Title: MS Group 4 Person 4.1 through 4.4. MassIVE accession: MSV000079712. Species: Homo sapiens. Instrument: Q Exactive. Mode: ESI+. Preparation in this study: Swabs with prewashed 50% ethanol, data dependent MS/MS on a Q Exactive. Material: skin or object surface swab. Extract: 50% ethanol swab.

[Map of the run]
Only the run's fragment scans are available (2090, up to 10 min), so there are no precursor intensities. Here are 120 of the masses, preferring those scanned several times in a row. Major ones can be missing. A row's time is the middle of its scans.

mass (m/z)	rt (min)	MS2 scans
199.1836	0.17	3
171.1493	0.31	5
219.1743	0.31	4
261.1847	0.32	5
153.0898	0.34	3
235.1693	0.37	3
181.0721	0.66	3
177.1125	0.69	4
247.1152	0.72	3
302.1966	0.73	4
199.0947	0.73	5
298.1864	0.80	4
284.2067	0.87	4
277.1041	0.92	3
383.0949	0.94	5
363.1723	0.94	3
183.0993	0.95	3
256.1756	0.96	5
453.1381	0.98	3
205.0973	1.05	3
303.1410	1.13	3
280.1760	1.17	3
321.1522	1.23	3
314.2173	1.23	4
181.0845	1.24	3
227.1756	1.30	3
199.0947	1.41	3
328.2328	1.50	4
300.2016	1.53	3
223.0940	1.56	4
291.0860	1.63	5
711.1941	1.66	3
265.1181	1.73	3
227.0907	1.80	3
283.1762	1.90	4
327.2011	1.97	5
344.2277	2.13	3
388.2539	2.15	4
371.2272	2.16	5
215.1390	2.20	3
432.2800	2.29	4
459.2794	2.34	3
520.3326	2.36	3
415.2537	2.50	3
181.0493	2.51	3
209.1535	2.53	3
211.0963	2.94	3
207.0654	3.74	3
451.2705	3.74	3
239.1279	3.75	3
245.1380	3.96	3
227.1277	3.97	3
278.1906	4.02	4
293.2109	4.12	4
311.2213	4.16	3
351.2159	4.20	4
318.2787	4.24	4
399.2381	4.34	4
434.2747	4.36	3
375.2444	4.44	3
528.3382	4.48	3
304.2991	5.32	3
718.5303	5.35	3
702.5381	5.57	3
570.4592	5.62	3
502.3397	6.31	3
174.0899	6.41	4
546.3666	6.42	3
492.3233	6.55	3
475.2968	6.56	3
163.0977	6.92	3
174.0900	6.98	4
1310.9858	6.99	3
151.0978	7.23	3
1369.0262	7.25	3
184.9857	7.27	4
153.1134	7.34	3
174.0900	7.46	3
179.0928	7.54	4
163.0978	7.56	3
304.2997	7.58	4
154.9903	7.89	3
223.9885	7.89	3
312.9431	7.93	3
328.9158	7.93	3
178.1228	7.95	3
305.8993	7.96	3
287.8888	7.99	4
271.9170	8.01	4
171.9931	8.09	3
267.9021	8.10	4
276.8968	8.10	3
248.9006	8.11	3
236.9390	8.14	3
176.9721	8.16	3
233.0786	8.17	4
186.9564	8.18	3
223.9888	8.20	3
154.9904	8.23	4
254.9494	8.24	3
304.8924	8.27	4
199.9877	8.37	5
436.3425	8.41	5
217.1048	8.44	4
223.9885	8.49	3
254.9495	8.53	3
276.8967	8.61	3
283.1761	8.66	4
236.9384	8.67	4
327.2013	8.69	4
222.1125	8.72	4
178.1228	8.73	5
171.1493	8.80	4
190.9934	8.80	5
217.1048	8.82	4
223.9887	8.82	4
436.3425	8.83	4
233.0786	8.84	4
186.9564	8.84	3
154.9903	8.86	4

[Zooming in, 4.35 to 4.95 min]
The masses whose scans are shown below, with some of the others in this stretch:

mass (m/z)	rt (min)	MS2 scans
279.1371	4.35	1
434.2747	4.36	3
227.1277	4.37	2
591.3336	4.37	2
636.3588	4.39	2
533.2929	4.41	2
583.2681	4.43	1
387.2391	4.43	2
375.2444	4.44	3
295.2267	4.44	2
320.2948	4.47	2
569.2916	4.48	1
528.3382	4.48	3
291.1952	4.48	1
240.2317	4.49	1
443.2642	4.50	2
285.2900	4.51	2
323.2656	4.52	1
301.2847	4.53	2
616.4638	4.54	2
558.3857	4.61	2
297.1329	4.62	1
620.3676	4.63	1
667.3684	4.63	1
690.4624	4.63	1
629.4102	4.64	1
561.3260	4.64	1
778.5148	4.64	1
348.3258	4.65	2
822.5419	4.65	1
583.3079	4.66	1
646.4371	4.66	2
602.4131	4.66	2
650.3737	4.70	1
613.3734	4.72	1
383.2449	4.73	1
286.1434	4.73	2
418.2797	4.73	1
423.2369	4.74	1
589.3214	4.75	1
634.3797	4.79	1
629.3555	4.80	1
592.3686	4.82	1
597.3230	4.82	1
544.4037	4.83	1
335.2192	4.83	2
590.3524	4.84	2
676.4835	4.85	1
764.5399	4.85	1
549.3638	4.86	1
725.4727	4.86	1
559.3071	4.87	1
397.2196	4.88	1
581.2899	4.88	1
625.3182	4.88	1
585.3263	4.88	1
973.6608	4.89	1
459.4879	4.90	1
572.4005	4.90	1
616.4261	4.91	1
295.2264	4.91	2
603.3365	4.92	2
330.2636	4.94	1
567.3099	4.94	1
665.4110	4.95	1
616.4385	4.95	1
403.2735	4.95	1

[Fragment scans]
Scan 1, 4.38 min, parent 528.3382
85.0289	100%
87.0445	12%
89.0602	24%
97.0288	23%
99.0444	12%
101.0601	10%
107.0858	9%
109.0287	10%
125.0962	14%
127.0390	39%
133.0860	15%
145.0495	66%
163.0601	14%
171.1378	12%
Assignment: C24H50NO11+; most likely C24H46O11 as [M+NH4]+. No structure assigned.
Fragment ions: 171.1378 C10H19O2+; 163.0601 C6H11O5+; 145.0495 C6H9O4+; 127.0390 C6H7O3+; 125.0962 C8H13O+; 109.0287 C6H5O2+; 107.0858 C8H11+; 101.0601 C5H9O2+; 99.0444 C5H7O2+; 97.0288 C5H5O2+; 89.0602 C4H9O2+; 87.0445 C4H7O2+; 85.0289 C4H5O2+
Candidates for C24H46O11 [M+NH4]+, with the chance of each: CCCCCCCCCCCCOC1OC(COC2OC(CO)C(O)C(O)C2O)C(O)C(O)C1O 0.06; CCCCCCCCCCCCOC1OC(CO)C(OC2OC(CO)C(O)C(O)C2O)C(O)C1O 0.04; none of these 0.90

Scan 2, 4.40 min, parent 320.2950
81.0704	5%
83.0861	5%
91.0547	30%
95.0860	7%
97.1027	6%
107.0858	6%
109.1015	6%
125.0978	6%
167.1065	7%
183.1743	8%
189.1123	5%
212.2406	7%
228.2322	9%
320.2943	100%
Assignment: Best ion formula, uncertain: C21H38NO+.
Fragment ions: 320.2943 C21H38NO+ precursor; 228.2322 C14H30NO+ (C7H8 lost); 183.1743 C12H23O+; 109.1015 C8H13+; 107.0858 C8H11+; 95.0860 C7H11+; 91.0547 C7H7+; 83.0861 C6H11+; 81.0704 C6H9+
Candidates for C21H37NO [M+H]+, with the chance of each: CNC1(C)C=CC(C(C)CCC2C3(C)CCC(O3)C2(C)C)CC1 0.14; Funtumidine, CC(O)C1CCC2C3CCC4CC(N)CCC4(C)C3CCC12C 0.08; C=C1CCC2C(O)C(C3(C)CCC(C)CC3CCN)CCC12C 0.05; CNC1(C)C=CC(C(C)CCC=C(C)CC(=O)CC(C)C)CC1 0.04; none of these 0.69

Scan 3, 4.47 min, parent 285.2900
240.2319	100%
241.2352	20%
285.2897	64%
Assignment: Likely N-[3-(Dimethylamino)propyl]dodecanamide, CCCCCCCCCCCC(=O)NCCCN(C)C or a close isomer (C17H36N2O, [M+H]+). Likely class: Fatty Acyls.
Fragment ions: 285.2897 C17H37N2O+ precursor; 240.2319 C15H30NO+ (C2H7N lost)

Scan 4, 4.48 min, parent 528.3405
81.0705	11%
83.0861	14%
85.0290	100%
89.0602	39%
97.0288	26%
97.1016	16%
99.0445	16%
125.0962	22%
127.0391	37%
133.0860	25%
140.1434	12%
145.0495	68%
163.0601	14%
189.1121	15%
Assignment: C24H50NO11+; most likely C24H46O11 as [M+NH4]+. No structure assigned.
Fragment ions: 189.1121 C9H17O4+; 163.0601 C6H11O5+; 145.0495 C6H9O4+; 127.0391 C6H7O3+; 125.0962 C8H13O+; 99.0445 C5H7O2+; 97.1016 C7H13+; 97.0288 C5H5O2+; 89.0602 C4H9O2+; 85.0290 C4H5O2+; 83.0861 C6H11+; 81.0705 C6H9+
Candidates for C24H46O11 [M+NH4]+, with the chance of each: CCCCCCCCCCCCOC1OC(COC2OC(CO)C(O)C(O)C2O)C(O)C(O)C1O 0.06; CCCCCCCCCCCCOC1OC(CO)C(OC2OC(CO)C(O)C(O)C2O)C(O)C1O 0.04; none of these 0.90

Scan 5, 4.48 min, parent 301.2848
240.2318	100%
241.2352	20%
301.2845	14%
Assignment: Likely lauramidopropyl dimethylamine oxide, CCCCCCCCCCCC(=O)NCCC[N+](C)(C)[O-] or a close isomer (C17H36N2O2, [M+H]+). Likely class: Fatty Acyls.
Fragment ions: 301.2845 C17H37N2O2+ precursor; 240.2318 C15H30NO+ (C2H7NO lost)

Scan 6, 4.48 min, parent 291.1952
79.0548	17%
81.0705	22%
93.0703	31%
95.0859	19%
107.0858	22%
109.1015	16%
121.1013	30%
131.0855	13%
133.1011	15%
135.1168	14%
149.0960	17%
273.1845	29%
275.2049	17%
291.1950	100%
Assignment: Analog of FA 18:4; mass difference +13.9793, +O -H2. Ion C18H27O3+, neutral C18H26O3. Treat the relationship as a lead only.
Fragment ions: 291.1950 C18H27O3+ precursor; 273.1845 C18H25O2+ (H2O lost); 149.0960 C10H13O+; 135.1168 C10H15+; 121.1013 C9H13+; 109.1015 C8H13+; 107.0858 C8H11+; 95.0859 C7H11+; 93.0703 C7H9+; 81.0705 C6H9+; 79.0548 C6H7+

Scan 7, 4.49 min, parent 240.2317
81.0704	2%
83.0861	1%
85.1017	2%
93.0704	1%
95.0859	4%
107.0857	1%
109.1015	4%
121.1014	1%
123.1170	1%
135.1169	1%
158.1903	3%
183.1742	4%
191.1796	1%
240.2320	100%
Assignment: The ion is C15H30NO+.
Fragment ions: 240.2320 C15H30NO+ precursor; 191.1796 C14H23+; 183.1742 C12H23O+ (C3H7N lost); 158.1903 C10H24N+ (C5H6O lost); 123.1170 C9H15+; 121.1014 C9H13+; 109.1015 C8H13+; 107.0857 C8H11+; 95.0859 C7H11+; 93.0704 C7H9+; 85.1017 C6H13+; 83.0861 C6H11+; 81.0704 C6H9+

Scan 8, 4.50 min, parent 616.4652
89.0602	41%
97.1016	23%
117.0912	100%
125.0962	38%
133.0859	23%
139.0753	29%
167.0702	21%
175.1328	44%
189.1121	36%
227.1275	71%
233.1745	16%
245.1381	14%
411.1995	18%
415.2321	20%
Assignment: Tentatively PPG (10), CC(O)COC(C)COC(C)COC(C)COC(C)COC(C)COC(C)COC(C)COC(C)COC(C)CO or a related isomer (C30H62O11, [M+NH4]+).
Fragment ions: 245.1381 C12H21O5+; 233.1745 C12H25O4+; 227.1275 C12H19O4+; 189.1121 C9H17O4+; 175.1328 C9H19O3+; 167.0702 C9H11O3+; 139.0753 C8H11O2+; 125.0962 C8H13O+; 117.0912 C6H13O2+; 97.1016 C7H13+; 89.0602 C4H9O2+
Candidates for C30H62O11 [M+NH4]+, with the chance of each: PPG (10), CC(O)COC(C)COC(C)COC(C)COC(C)COC(C)COC(C)COC(C)COC(C)COC(C)CO 0.18; none of these 0.82

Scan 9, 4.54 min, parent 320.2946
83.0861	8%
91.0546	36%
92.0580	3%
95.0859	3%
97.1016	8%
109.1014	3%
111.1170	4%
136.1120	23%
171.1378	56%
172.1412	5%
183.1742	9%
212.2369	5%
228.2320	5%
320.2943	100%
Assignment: The ion is C21H38NO+. Likely class: Benzene and substituted derivatives.
Fragment ions: 320.2943 C21H38NO+ precursor; 228.2320 C14H30NO+ (C7H8 lost); 212.2369 C14H30N+; 183.1742 C12H23O+; 136.1120 C9H14N+; 111.1170 C8H15+; 109.1014 C8H13+; 97.1016 C7H13+; 95.0859 C7H11+; 91.0546 C7H7+; 83.0861 C6H11+
Candidates for C21H38NO [M]+, with the chance of each: benzyl-(2-hydroxydodecyl)-dimethylazanium, CCCCCCCCCCC(O)C[N+](C)(C)Cc1ccccc1 0.13; CCCCCCCCCCCC(O)[N+](C)(C)Cc1ccccc1 (in silico) 0.03; none of these 0.84

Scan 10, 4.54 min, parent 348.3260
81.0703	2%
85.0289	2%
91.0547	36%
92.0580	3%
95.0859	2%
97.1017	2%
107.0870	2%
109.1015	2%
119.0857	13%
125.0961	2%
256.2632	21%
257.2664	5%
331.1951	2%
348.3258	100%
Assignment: C23H42NO+; most likely C23H42NO as [M]+. No structure assigned. Likely class: Benzene and substituted derivatives.
Fragment ions: 348.3258 C23H42NO+ precursor; 256.2632 C16H34NO+ (C7H8 lost); 125.0961 C8H13O+; 119.0857 C9H11+; 109.1015 C8H13+; 97.1017 C7H13+; 95.0859 C7H11+; 91.0547 C7H7+; 81.0703 C6H9+

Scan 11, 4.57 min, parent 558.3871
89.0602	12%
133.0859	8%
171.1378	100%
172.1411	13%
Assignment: Likely CCCCCCCC(=O)OCCOCCOCCOCCOCCOCCOCCOCCOCCO (C26H52O11, [M+NH4]+). Likely class: Fatty Acyls.
Fragment ions: 171.1378 C10H19O2+ (piece *CCOC(=O)CCCCCCC); 89.0602 C4H9O2+ (piece *CCOCCO)
Candidates for C26H52O11 [M+NH4]+, with the chance of each: CCCCCCCC(=O)OCCOCCOCCOCCOCCOCCOCCOCCOCCO 0.74; CCCCC(CC)C(=O)OCCOCCOCCOCCOCCOCCOCCOCCOCCO 0.05; none of these 0.21

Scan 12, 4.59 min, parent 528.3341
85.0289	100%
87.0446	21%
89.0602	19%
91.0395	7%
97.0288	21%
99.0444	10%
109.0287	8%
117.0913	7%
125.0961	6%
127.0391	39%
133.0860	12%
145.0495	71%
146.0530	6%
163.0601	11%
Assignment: C24H50NO11+; most likely C24H46O11 as [M+NH4]+. No structure assigned.
Fragment ions: 163.0601 C6H11O5+; 145.0495 C6H9O4+; 127.0391 C6H7O3+; 125.0961 C8H13O+; 117.0913 C6H13O2+; 109.0287 C6H5O2+; 99.0444 C5H7O2+; 97.0288 C5H5O2+; 91.0395 C3H7O3+; 89.0602 C4H9O2+; 87.0446 C4H7O2+; 85.0289 C4H5O2+
Candidates for C24H46O11 [M+NH4]+, with the chance of each: CCCCCCCCCCCCOC1OC(COC2OC(CO)C(O)C(O)C2O)C(O)C(O)C1O 0.06; CCCCCCCCCCCCOC1OC(CO)C(OC2OC(CO)C(O)C(O)C2O)C(O)C1O 0.04; none of these 0.90

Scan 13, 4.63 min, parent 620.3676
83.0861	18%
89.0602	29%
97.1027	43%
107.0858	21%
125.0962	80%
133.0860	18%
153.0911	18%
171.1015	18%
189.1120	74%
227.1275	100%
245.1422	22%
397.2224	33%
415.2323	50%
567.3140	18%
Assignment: Best ion formula, uncertain: C30H54NO12+.
Fragment ions: 567.3140 C30H47O10+ (2 H2O + NH3 lost); 415.2323 C21H35O8+; 397.2224 C21H33O7+; 245.1422 C15H19NO2+•; 227.1275 C12H19O4+; 189.1120 C9H17O4+; 171.1015 C9H15O3+; 153.0911 C9H13O2+; 125.0962 C8H13O+; 107.0858 C8H11+; 89.0602 C4H9O2+; 83.0861 C6H11+

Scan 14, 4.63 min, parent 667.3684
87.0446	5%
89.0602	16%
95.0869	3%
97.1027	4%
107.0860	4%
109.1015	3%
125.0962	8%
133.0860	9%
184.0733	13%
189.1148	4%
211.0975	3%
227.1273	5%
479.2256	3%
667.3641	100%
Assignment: Low-mass fragments fit 125.0962 C8H13O+, 109.1015 C8H13+, 107.0860 C8H11+, 89.0602 C4H9O2+, 87.0446 C4H7O2+.

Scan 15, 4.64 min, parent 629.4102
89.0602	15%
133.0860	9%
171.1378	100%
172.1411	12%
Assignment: [M+H]+ of C30H60O13; best candidate, uncertain: CCCCCCCC(=O)OCCOCCOCCOCCOCCOCCOCCOCCOCCOCCOCCO. Likely class: Fatty Acyls.
Fragment ions: 171.1378 C10H19O2+; 89.0602 C4H9O2+
Candidates for C30H60O13 [M+H]+, with the chance of each: CCCCCCCC(=O)OCCOCCOCCOCCOCCOCCOCCOCCOCCOCCOCCO 0.68; CCCCC(CC)C(=O)OCCOCCOCCOCCOCCOCCOCCOCCOCCOCCOCCO 0.07; none of these 0.25

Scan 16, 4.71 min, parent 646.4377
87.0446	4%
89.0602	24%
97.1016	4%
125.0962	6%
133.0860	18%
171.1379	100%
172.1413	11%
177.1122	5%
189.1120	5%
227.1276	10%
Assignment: Comes out with scan 15, and together they fit one molecule, C30H60O13, as [M+H]+ there and [M+NH4]+ here. [M+NH4]+ of C30H60O13; best candidate, uncertain: CCCCCCCC(=O)OCCOCCOCCOCCOCCOCCOCCOCCOCCOCCOCCO. Likely class: Fatty Acyls. A better scan would help confirm this.
Fragment ions: 227.1276 C12H19O4+; 189.1120 C9H17O4+; 171.1379 C10H19O2+; 125.0962 C8H13O+; 97.1016 C7H13+; 89.0602 C4H9O2+; 87.0446 C4H7O2+
Candidates for C30H60O13 [M+NH4]+, with the chance of each: CCCCCCCC(=O)OCCOCCOCCOCCOCCOCCOCCOCCOCCOCCOCCO 0.67; CCCCC(CC)C(=O)OCCOCCOCCOCCOCCOCCOCCOCCOCCOCCOCCO 0.06; none of these 0.27

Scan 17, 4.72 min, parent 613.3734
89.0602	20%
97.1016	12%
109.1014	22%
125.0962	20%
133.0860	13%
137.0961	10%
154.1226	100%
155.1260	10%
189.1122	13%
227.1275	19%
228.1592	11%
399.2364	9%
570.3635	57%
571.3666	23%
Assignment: C31H53N2O10+; most likely C31H52N2O10 as [M+H]+. No structure assigned.
Fragment ions: 570.3635 C30H52NO9+ (HNCO lost); 399.2364 C21H35O7+; 228.1592 C12H22NO3+; 227.1275 C12H19O4+; 189.1122 C9H17O4+; 154.1226 C9H16NO+; 137.0961 C9H13O+; 125.0962 C8H13O+; 109.1014 C8H13+; 97.1016 C7H13+; 89.0602 C4H9O2+

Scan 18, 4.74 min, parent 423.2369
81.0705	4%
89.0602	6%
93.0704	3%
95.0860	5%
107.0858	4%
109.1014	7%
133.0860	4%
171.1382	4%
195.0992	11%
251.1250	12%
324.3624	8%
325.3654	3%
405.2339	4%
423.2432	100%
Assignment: Low-mass fragments fit 171.1382 C10H19O2+, 109.1014 C8H13+, 107.0858 C8H11+, 95.0860 C7H11+, 93.0704 C7H9+, 89.0602 C4H9O2+, 81.0705 C6H9+.

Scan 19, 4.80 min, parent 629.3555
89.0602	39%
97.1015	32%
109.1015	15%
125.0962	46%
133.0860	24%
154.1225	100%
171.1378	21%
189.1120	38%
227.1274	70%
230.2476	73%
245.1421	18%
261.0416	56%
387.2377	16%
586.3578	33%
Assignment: Low-mass fragments fit 125.0962 C8H13O+, 109.1015 C8H13+, 97.1015 C7H13+, 89.0602 C4H9O2+.

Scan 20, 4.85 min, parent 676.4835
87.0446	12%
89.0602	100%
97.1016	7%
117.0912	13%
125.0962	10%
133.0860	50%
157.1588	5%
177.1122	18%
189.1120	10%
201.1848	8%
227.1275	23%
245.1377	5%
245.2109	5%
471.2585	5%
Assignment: Tentatively CCCCCCCCOCCOCCOCCOCCOCCOCCOCCOCCOCCOCCOCCOCCO or a related isomer (C32H66O13, [M+NH4]+). Likely class: Organooxygen compounds.
Fragment ions: 245.2109 C14H29O3+; 245.1377 C12H21O5+; 227.1275 C12H19O4+; 201.1848 C12H25O2+; 189.1120 C9H17O4+; 157.1588 C10H21O+; 125.0962 C8H13O+; 117.0912 C6H13O2+; 97.1016 C7H13+; 89.0602 C4H9O2+; 87.0446 C4H7O2+
Candidates for C32H66O13 [M+NH4]+, with the chance of each: CCCCCCCCOCCOCCOCCOCCOCCOCCOCCOCCOCCOCCOCCOCCO 0.37; none of these 0.63

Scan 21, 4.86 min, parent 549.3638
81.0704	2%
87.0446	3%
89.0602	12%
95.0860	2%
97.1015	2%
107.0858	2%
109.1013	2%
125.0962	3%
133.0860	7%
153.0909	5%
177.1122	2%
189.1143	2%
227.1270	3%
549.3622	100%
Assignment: [M+Na]+ of C26H54O10; best candidate, uncertain: CCCCCCCCOCCOCCOCCOCCOCCOCCOCCOCCOCCO. Likely class: Organooxygen compounds. This ion alone may not settle the call.
Fragment ions: 549.3622 C26H54NaO10+ precursor; 227.1270 C12H19O4+; 153.0909 C9H13O2+; 125.0962 C8H13O+; 109.1013 C8H13+; 107.0858 C8H11+; 97.1015 C7H13+; 95.0860 C7H11+; 89.0602 C4H9O2+; 87.0446 C4H7O2+; 81.0704 C6H9+

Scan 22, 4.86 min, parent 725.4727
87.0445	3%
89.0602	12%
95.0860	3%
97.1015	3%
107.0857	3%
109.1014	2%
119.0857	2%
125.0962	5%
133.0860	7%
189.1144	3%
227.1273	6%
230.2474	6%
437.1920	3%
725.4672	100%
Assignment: Low-mass fragments fit 125.0962 C8H13O+, 119.0857 C9H11+, 109.1014 C8H13+, 107.0857 C8H11+, 97.1015 C7H13+, 95.0860 C7H11+, 89.0602 C4H9O2+, 87.0445 C4H7O2+.

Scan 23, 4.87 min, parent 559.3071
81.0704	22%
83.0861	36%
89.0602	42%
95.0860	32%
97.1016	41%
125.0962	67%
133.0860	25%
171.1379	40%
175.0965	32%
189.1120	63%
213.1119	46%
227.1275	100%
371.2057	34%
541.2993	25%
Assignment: Low-mass fragments fit 125.0962 C8H13O+, 97.1016 C7H13+, 95.0860 C7H11+, 89.0602 C4H9O2+, 83.0861 C6H11+, 81.0704 C6H9+.

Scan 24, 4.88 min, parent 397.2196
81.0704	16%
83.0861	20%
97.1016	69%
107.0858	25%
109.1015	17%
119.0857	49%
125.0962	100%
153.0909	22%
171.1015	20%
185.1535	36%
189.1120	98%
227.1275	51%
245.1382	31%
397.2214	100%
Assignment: Candidate ion formulas, none certain: C19H34NaO7+, score 0.39. Low-mass fragments fit 125.0962 C8H13O+, 119.0857 C9H11+, 109.1015 C8H13+, 107.0858 C8H11+, 97.1016 C7H13+, 83.0861 C6H11+, 81.0704 C6H9+.

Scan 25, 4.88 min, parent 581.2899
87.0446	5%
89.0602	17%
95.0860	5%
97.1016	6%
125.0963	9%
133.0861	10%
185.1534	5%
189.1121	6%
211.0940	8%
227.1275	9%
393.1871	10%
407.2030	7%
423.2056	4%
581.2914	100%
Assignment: Low-mass fragments fit 125.0963 C8H13O+, 97.1016 C7H13+, 95.0860 C7H11+, 89.0602 C4H9O2+, 87.0446 C4H7O2+.

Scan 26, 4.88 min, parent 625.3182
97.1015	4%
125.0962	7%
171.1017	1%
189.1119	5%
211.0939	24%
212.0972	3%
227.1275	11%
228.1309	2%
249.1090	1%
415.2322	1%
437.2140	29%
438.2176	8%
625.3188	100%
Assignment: Best ion formula, uncertain: C30H50NaO12+.
Fragment ions: 625.3188 C30H50NaO12+ precursor; 437.2140 C21H34NaO8+; 249.1090 C12H18NaO4+; 227.1275 C12H19O4+; 211.0939 C9H16NaO4+; 189.1119 C9H17O4+; 171.1017 C9H15O3+; 125.0962 C8H13O+; 97.1015 C7H13+

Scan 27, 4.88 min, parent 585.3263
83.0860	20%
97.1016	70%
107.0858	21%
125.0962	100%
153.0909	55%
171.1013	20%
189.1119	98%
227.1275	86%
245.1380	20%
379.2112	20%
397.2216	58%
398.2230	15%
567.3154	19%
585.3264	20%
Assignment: Best ion formula, uncertain: C30H49O11+.
Fragment ions: 585.3264 C30H49O11+ precursor; 567.3154 C30H47O10+ (H2O lost); 397.2216 C21H33O7+; 379.2112 C21H31O6+; 245.1380 C12H21O5+; 227.1275 C12H19O4+; 189.1119 C9H17O4+; 171.1013 C9H15O3+; 153.0909 C9H13O2+; 125.0962 C8H13O+; 107.0858 C8H11+; 97.1016 C7H13+; 83.0860 C6H11+

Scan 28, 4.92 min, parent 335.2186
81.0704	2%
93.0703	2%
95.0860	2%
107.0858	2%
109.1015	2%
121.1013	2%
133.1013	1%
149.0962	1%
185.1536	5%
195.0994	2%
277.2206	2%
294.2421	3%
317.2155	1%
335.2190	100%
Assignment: C18H32NaO4+; most likely C18H32O4 as [M+Na]+. No structure assigned. A better scan would help confirm this.
Fragment ions: 335.2190 C18H32NaO4+ precursor; 195.0994 C9H16NaO3+; 185.1536 C11H21O2+; 149.0962 C10H13O+; 121.1013 C9H13+; 109.1015 C8H13+; 107.0858 C8H11+; 95.0860 C7H11+; 93.0703 C7H9+; 81.0704 C6H9+

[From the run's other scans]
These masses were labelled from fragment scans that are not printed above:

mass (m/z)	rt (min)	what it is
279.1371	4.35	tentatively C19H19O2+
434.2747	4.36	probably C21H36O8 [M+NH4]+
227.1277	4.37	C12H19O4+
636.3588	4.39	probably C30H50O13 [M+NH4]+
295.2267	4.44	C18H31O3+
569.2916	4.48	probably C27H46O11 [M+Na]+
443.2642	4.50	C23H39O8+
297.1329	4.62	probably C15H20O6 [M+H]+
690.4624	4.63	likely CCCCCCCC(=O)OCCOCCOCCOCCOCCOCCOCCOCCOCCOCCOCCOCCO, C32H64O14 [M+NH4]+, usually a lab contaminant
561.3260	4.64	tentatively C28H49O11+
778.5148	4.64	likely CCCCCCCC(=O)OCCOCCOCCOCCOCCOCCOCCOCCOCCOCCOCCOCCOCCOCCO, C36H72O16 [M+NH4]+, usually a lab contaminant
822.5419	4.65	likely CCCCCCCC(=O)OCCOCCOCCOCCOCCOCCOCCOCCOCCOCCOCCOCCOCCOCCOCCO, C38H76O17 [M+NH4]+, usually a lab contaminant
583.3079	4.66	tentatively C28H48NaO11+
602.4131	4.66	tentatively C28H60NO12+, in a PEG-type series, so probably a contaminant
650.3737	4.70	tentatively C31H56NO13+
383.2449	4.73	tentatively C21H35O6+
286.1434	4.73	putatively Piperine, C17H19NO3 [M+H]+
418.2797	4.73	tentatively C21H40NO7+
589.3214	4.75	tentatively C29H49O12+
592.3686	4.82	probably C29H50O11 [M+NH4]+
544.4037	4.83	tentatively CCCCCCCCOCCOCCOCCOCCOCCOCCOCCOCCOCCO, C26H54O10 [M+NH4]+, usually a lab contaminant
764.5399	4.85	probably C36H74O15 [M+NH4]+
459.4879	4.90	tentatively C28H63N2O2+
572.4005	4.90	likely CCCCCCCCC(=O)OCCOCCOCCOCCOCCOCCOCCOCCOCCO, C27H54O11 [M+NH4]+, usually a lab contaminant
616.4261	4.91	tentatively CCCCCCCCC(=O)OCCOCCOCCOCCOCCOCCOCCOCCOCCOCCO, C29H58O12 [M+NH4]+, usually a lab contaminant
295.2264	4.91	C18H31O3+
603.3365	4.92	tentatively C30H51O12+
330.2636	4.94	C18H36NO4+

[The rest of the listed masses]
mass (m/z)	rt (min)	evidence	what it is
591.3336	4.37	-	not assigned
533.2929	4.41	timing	probably [M+Na]+ of the molecule that gives 528.3382 (C24H46O11)
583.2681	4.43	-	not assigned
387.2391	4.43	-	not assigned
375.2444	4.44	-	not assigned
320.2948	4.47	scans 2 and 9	tentatively C21H38NO+
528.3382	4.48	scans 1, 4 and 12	probably C24H46O11 [M+NH4]+
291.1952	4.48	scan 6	C18H27O3+
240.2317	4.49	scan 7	C15H30NO+
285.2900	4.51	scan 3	likely N-[3-(Dimethylamino)propyl]dodecanamide or an isomer, C17H36N2O [M+H]+, usually a lab contaminant
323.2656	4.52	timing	probably [M+Na]+ of the molecule that gives 301.2847 (likely lauramidopropyl dimethylamine oxide or an isomer), usually a lab contaminant
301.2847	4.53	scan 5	likely lauramidopropyl dimethylamine oxide or an isomer, C17H36N2O2 [M+H]+, usually a lab contaminant
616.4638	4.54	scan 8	tentatively PPG (10) or an isomer, C30H62O11 [M+NH4]+, usually a lab contaminant
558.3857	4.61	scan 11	likely CCCCCCCC(=O)OCCOCCOCCOCCOCCOCCOCCOCCOCCO, C26H52O11 [M+NH4]+, usually a lab contaminant
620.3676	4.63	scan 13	tentatively C30H54NO12+
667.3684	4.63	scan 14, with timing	probably [M+K]+ of the molecule that gives 629.4102 (C30H60O13), usually a lab contaminant
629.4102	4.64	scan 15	tentatively CCCCCCCC(=O)OCCOCCOCCOCCOCCOCCOCCOCCOCCOCCOCCO, C30H60O13 [M+H]+, usually a lab contaminant
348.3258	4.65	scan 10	probably C23H42NO [M]+
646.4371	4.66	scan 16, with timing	probably [M+NH4]+ of the molecule that gives 629.4102 (C30H60O13), usually a lab contaminant
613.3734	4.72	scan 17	probably C31H52N2O10 [M+H]+
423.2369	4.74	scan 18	not assigned
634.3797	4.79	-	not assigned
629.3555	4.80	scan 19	not assigned
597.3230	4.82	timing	probably [M+Na]+ of the molecule that gives 592.3686 (C29H50O11)
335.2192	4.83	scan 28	probably C18H32O4 [M+Na]+
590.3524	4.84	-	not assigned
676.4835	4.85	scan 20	tentatively CCCCCCCCOCCOCCOCCOCCOCCOCCOCCOCCOCCOCCOCCOCCO or an isomer, C32H66O13 [M+NH4]+, usually a lab contaminant
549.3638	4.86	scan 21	tentatively CCCCCCCCOCCOCCOCCOCCOCCOCCOCCOCCOCCO, C26H54O10 [M+Na]+, usually a lab contaminant
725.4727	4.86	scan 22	not assigned
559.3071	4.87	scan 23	not assigned
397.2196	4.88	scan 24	not assigned
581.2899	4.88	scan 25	not assigned
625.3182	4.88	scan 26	tentatively C30H50NaO12+
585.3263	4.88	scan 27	tentatively C30H49O11+
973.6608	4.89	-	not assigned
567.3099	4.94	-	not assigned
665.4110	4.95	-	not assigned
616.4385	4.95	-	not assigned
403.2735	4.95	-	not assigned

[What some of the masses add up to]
- At 4.48 min, 2 masses probably come from one molecule, C24H46O11: 528.3382 [M+NH4]+ and 533.2929 [M+Na]+.
- At 4.53 min, 2 masses probably come from one molecule, likely lauramidopropyl dimethylamine oxide or an isomer (C17H36N2O2), usually a lab contaminant: 301.2847 [M+H]+ and 323.2656 [M+Na]+.
- At 4.64 min, 3 masses probably come from one molecule, tentatively CCCCCCCC(=O)OCCOCCOCCOCCOCCOCCOCCOCCOCCOCCOCCO (C30H60O13), usually a lab contaminant: 629.4102 [M+H]+, 646.4371 [M+NH4]+ and 667.3684 [M+K]+.
- At 4.82 min, 2 masses probably come from one molecule, C29H50O11: 592.3686 [M+NH4]+ and 597.3230 [M+Na]+.